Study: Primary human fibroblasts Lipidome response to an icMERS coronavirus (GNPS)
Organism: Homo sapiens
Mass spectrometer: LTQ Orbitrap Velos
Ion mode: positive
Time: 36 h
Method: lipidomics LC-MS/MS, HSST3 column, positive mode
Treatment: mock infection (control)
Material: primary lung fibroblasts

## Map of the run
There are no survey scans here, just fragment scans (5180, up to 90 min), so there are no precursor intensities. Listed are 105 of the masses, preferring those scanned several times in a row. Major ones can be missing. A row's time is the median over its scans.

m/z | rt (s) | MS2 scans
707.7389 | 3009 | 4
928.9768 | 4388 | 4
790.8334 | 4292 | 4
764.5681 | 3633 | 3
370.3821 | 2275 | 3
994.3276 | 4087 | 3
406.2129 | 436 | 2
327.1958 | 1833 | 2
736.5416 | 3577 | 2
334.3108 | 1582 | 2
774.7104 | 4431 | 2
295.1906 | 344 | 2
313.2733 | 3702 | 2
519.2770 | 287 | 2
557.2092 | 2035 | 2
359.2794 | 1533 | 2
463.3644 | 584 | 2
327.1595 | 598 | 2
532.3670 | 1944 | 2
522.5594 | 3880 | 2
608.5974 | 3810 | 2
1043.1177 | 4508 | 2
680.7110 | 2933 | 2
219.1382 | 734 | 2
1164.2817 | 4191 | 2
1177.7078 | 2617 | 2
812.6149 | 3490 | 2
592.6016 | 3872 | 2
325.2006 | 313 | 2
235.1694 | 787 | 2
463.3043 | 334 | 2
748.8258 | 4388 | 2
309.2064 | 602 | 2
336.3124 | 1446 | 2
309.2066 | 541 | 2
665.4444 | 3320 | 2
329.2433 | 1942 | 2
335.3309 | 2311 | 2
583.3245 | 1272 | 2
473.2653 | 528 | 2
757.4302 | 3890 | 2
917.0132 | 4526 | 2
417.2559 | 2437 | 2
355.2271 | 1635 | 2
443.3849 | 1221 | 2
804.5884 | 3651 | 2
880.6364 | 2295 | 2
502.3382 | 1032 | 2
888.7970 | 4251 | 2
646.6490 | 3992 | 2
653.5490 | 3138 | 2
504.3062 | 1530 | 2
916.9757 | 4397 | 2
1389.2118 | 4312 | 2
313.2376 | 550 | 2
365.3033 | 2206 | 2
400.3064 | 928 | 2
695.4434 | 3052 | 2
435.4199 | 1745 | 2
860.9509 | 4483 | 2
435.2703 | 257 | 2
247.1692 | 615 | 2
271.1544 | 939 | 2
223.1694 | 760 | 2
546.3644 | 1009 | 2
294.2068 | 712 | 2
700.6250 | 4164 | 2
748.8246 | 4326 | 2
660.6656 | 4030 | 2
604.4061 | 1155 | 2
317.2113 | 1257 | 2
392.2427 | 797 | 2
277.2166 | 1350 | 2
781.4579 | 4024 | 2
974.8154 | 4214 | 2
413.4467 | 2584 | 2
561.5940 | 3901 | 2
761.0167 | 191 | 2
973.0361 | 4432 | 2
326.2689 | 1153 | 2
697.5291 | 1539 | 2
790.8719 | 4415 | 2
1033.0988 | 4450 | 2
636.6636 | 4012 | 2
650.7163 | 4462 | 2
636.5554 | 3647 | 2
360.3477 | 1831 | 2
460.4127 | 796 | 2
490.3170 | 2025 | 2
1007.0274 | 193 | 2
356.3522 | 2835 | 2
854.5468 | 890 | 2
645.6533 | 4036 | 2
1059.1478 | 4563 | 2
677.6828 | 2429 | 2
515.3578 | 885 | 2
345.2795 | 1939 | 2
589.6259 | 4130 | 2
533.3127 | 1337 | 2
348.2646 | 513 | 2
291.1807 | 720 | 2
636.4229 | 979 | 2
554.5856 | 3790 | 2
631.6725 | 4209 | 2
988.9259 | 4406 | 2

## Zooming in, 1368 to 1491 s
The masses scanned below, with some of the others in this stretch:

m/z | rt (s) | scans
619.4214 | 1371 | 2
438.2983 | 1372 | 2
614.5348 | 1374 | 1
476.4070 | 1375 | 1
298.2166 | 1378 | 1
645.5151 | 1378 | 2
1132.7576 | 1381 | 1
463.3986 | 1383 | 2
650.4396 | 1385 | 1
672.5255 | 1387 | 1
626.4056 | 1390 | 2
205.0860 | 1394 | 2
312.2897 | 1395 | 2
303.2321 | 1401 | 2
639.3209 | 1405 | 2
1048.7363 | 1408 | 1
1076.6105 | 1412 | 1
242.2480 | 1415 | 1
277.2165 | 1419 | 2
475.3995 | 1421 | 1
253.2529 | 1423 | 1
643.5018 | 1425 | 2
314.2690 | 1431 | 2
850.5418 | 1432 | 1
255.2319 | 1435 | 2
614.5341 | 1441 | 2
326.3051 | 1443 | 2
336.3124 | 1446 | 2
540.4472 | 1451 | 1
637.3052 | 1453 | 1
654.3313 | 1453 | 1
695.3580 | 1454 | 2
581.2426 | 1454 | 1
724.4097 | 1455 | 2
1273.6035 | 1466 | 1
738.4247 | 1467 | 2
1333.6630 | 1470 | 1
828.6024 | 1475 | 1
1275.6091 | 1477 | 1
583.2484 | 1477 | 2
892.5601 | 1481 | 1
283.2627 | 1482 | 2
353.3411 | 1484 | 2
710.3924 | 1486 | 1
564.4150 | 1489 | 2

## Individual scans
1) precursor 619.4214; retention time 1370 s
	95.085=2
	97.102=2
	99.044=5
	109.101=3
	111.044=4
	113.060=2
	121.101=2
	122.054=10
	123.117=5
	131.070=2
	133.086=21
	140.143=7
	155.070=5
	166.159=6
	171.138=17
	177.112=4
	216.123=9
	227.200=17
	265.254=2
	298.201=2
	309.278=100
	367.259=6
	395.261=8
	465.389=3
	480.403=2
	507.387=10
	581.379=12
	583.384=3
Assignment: By mass alone: 166.159 C11H20N+, 140.143 C9H18N+. Formula: undetermined. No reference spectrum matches.

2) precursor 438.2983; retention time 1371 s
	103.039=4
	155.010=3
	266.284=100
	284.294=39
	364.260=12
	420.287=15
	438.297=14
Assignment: [M+H]+ of LPE O-16:1, C21H44NO6P; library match, given at the level the spectrum supports. Double-bond position and branching are not determined. Belongs to ether lysophosphatidylethanolamine.

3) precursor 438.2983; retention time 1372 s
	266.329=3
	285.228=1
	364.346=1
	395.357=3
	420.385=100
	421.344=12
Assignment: Composition C21H45NO6P+; not identified further. This scan alone may not settle the call. Some main peaks are unassigned, so the spectrum may be mixed.

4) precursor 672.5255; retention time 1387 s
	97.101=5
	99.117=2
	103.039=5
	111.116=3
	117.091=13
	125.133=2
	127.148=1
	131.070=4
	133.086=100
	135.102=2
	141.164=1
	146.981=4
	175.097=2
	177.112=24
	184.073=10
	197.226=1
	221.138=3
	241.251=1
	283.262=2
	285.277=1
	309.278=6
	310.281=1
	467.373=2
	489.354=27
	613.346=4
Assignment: [M+NH4]+ of C34H70O11; a weak lead is CCCCCCCCCCCCCCOCCOCCOCCOCCOCCOCCOCCOCCOCCOCCO or something close to it. Confidence 0.52. Likely class: Organooxygen compounds.
Possible structures for C34H70O11 [M+NH4]+ (probability): CCCCCCCCCCCCCCOCCOCCOCCOCCOCCOCCOCCOCCOCCOCCO: 41% | other: 59%

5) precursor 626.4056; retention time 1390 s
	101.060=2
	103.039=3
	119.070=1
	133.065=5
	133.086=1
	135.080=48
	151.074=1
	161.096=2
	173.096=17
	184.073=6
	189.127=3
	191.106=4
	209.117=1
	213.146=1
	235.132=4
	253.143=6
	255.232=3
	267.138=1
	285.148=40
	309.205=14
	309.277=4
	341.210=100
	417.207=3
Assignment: Ion C37H56NO7+, likely [M+NH4]+ of C37H52O7; structure open. Confidence 0.95. Likely class: Benzene and substituted derivatives.

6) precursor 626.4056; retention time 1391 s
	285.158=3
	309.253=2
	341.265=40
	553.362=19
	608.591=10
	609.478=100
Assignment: Composition C37H56NO7+; not identified further. This scan alone may not settle the call. Some main peaks are unassigned, so the spectrum may be mixed.

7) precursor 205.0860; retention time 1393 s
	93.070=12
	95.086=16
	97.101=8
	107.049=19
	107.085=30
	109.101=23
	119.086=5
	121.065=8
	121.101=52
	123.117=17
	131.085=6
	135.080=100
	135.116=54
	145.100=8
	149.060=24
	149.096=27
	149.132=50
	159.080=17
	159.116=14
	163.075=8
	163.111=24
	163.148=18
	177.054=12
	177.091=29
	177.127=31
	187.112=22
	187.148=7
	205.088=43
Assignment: Composition C12H13O3+; not identified further. Confidence 0.94.

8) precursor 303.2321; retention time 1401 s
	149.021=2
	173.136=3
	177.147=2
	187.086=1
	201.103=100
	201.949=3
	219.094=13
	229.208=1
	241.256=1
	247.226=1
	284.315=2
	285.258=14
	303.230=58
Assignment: Composition C20H31O2+; not identified further. This scan alone may not settle the call. Some main peaks are unassigned, so the spectrum may be mixed.

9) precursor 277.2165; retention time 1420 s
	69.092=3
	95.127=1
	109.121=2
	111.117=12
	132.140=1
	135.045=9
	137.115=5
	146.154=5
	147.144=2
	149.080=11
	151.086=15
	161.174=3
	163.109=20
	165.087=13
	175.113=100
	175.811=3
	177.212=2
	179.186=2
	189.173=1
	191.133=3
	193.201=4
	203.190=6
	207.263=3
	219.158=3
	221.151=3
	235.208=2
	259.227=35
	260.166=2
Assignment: Best ion formula, uncertain: C18H29O2+. Confidence 0.59.

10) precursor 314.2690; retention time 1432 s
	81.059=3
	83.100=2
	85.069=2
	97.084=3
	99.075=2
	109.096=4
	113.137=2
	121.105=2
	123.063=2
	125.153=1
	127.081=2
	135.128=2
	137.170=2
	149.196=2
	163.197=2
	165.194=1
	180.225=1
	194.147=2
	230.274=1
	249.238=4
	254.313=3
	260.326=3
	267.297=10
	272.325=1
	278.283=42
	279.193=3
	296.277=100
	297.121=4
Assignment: Best ion formula, uncertain: C18H36NO3+. Some main peaks are unassigned, so the spectrum may be mixed.

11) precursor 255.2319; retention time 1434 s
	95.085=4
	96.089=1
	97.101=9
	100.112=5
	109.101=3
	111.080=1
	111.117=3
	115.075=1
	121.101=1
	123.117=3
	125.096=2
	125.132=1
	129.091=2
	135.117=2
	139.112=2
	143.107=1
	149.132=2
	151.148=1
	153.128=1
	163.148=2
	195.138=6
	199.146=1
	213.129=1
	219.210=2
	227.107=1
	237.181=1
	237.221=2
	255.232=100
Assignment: Composition C16H31O2+; not identified further. Confidence 1.00.

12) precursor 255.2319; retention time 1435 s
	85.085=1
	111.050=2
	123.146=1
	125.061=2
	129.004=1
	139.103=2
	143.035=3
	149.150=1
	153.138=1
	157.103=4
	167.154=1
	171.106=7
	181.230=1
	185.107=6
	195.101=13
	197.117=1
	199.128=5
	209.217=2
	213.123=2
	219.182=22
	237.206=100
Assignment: Composition C16H31O2+; not identified further. This scan alone may not settle the call. Some main peaks are unassigned, so the spectrum may be mixed.

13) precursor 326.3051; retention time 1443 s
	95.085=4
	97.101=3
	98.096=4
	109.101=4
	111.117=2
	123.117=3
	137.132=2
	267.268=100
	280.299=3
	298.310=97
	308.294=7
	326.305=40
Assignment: Ion C20H40NO2+, likely [M+H]+ of C20H39NO2; structure open. Confidence 0.73.
Possible structures for C20H39NO2 [M+H]+ (probability): N-(2-oxoethyl)octadecanamide, CCCCCCCCCCCCCCCCCC(=O)NCC=O: 17% | other: 83%

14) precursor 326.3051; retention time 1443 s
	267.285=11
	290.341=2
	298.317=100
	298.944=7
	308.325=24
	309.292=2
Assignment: Composition C20H40NO2+; not identified further. This scan alone may not settle the call. Some main peaks are unassigned, so the spectrum may be mixed.

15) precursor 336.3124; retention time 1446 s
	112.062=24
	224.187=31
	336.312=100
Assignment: Tentatively CC(C)(C)CC(C)(C)Nc1ncnc(NC(C)(C)CC(C)(C)C)n1 (C19H37N5, [M+H]+). Confidence 0.51. Likely class: Triazines.
Possible structures for C19H37N5 [M+H]+ (probability): CC(C)(C)CC(C)(C)Nc1ncnc(NC(C)(C)CC(C)(C)C)n1: 51% | 2-N,4-N-bis(2-ethylhexyl)-1,3,5-triazine-2,4-diamine, CCCCC(CC)CNc1ncnc(NCC(CC)CCCC)n1: 6% | CCC(C)(C)C(C)(C)Nc1ncnc(NC(C)(C)C(C)(C)CC)n1: 3% | other: 40%

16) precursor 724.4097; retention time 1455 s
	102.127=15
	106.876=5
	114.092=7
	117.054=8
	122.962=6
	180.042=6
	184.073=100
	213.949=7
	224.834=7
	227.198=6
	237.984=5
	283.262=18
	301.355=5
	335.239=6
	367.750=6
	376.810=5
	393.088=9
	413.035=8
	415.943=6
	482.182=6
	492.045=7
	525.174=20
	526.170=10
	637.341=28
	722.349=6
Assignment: By mass alone: 117.054 C5H9O3+, 102.127 C6H16N+. Formula: undetermined. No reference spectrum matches.

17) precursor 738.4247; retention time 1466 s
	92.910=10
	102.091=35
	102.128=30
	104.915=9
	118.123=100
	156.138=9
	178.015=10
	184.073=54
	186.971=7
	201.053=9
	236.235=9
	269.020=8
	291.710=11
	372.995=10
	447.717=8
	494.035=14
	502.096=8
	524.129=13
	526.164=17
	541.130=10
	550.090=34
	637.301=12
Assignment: By mass alone: 118.123 C6H16NO+, 102.128 C6H16N+. Formula: undetermined. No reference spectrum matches.

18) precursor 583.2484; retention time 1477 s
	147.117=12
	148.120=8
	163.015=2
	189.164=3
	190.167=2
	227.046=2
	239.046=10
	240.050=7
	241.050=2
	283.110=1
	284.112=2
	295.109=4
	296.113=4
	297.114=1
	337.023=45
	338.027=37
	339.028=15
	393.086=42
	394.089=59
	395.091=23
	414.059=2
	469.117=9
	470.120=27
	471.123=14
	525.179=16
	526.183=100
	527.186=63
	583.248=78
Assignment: Precursor loses C4H8 to 527.186. By mass alone: 147.117 C11H15+. Formula: undetermined. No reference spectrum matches.

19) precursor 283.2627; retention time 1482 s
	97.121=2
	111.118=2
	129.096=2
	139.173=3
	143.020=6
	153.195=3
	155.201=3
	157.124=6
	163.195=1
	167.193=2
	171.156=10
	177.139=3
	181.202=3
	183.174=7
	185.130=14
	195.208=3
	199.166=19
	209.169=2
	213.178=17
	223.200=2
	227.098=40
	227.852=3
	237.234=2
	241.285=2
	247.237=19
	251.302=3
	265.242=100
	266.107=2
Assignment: Best ion formula, uncertain: C18H35O2+. Some main peaks are unassigned, so the spectrum may be mixed.

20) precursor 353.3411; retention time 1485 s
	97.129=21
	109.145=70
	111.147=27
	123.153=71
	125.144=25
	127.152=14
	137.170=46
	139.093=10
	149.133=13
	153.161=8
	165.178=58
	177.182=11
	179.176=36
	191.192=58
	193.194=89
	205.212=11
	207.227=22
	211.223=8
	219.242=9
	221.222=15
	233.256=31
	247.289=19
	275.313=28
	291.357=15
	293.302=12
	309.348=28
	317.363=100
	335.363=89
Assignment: Composition C23H45O2+; not identified further. This scan alone may not settle the call. Some main peaks are unassigned, so the spectrum may be mixed.

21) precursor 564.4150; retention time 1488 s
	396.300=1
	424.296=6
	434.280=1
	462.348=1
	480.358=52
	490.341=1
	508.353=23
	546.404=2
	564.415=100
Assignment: Precursor loses C4H8 to 508.353. Best ion formula, uncertain: C35H54N3O3+. Confidence 0.52.

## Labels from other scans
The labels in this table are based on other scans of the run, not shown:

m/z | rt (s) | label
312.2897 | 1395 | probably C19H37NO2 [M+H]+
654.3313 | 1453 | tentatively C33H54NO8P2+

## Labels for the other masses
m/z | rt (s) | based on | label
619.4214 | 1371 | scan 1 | unknown
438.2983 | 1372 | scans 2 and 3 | putatively LPE O-16:1, C21H44NO6P [M+H]+
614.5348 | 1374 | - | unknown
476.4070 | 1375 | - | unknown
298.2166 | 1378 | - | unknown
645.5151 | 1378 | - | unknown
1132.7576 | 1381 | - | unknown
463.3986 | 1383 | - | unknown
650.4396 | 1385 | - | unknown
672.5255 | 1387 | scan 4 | tentatively CCCCCCCCCCCCCCOCCOCCOCCOCCOCCOCCOCCOCCOCCOCCO or an isomer, C34H70O11 [M+NH4]+, usually a lab contaminant
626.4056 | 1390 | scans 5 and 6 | probably C37H52O7 [M+NH4]+
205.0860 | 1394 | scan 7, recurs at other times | C12H13O3+ (perhaps background, or a peak's tail)
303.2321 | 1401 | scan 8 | probably C20H31O2+ (the spectrum may be mixed)
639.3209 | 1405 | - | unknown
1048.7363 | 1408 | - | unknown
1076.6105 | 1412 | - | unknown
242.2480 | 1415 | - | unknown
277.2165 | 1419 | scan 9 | tentatively C18H29O2+
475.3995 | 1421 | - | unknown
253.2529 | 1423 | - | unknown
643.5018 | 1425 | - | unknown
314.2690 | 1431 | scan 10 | tentatively C18H36NO3+ (the spectrum may be mixed)
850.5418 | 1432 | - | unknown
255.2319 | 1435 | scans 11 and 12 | C16H31O2+
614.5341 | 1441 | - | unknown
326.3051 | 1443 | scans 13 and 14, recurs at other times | probably C20H39NO2 [M+H]+ (perhaps background, or a peak's tail)
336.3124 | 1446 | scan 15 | tentatively CC(C)(C)CC(C)(C)Nc1ncnc(NC(C)(C)CC(C)(C)C)n1, C19H37N5 [M+H]+, usually a lab contaminant
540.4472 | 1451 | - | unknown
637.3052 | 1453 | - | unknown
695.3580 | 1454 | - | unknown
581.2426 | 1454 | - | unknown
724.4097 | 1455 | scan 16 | unknown
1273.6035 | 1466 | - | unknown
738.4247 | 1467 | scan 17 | unknown
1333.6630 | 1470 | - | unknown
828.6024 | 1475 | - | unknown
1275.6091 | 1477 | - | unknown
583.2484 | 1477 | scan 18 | unknown
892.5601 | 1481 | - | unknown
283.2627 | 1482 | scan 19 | tentatively C18H35O2+ (the spectrum may be mixed)
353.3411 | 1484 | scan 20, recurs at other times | probably C23H45O2+ (the spectrum may be mixed) (perhaps background, or a peak's tail)
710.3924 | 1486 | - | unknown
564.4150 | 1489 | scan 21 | tentatively C35H54N3O3+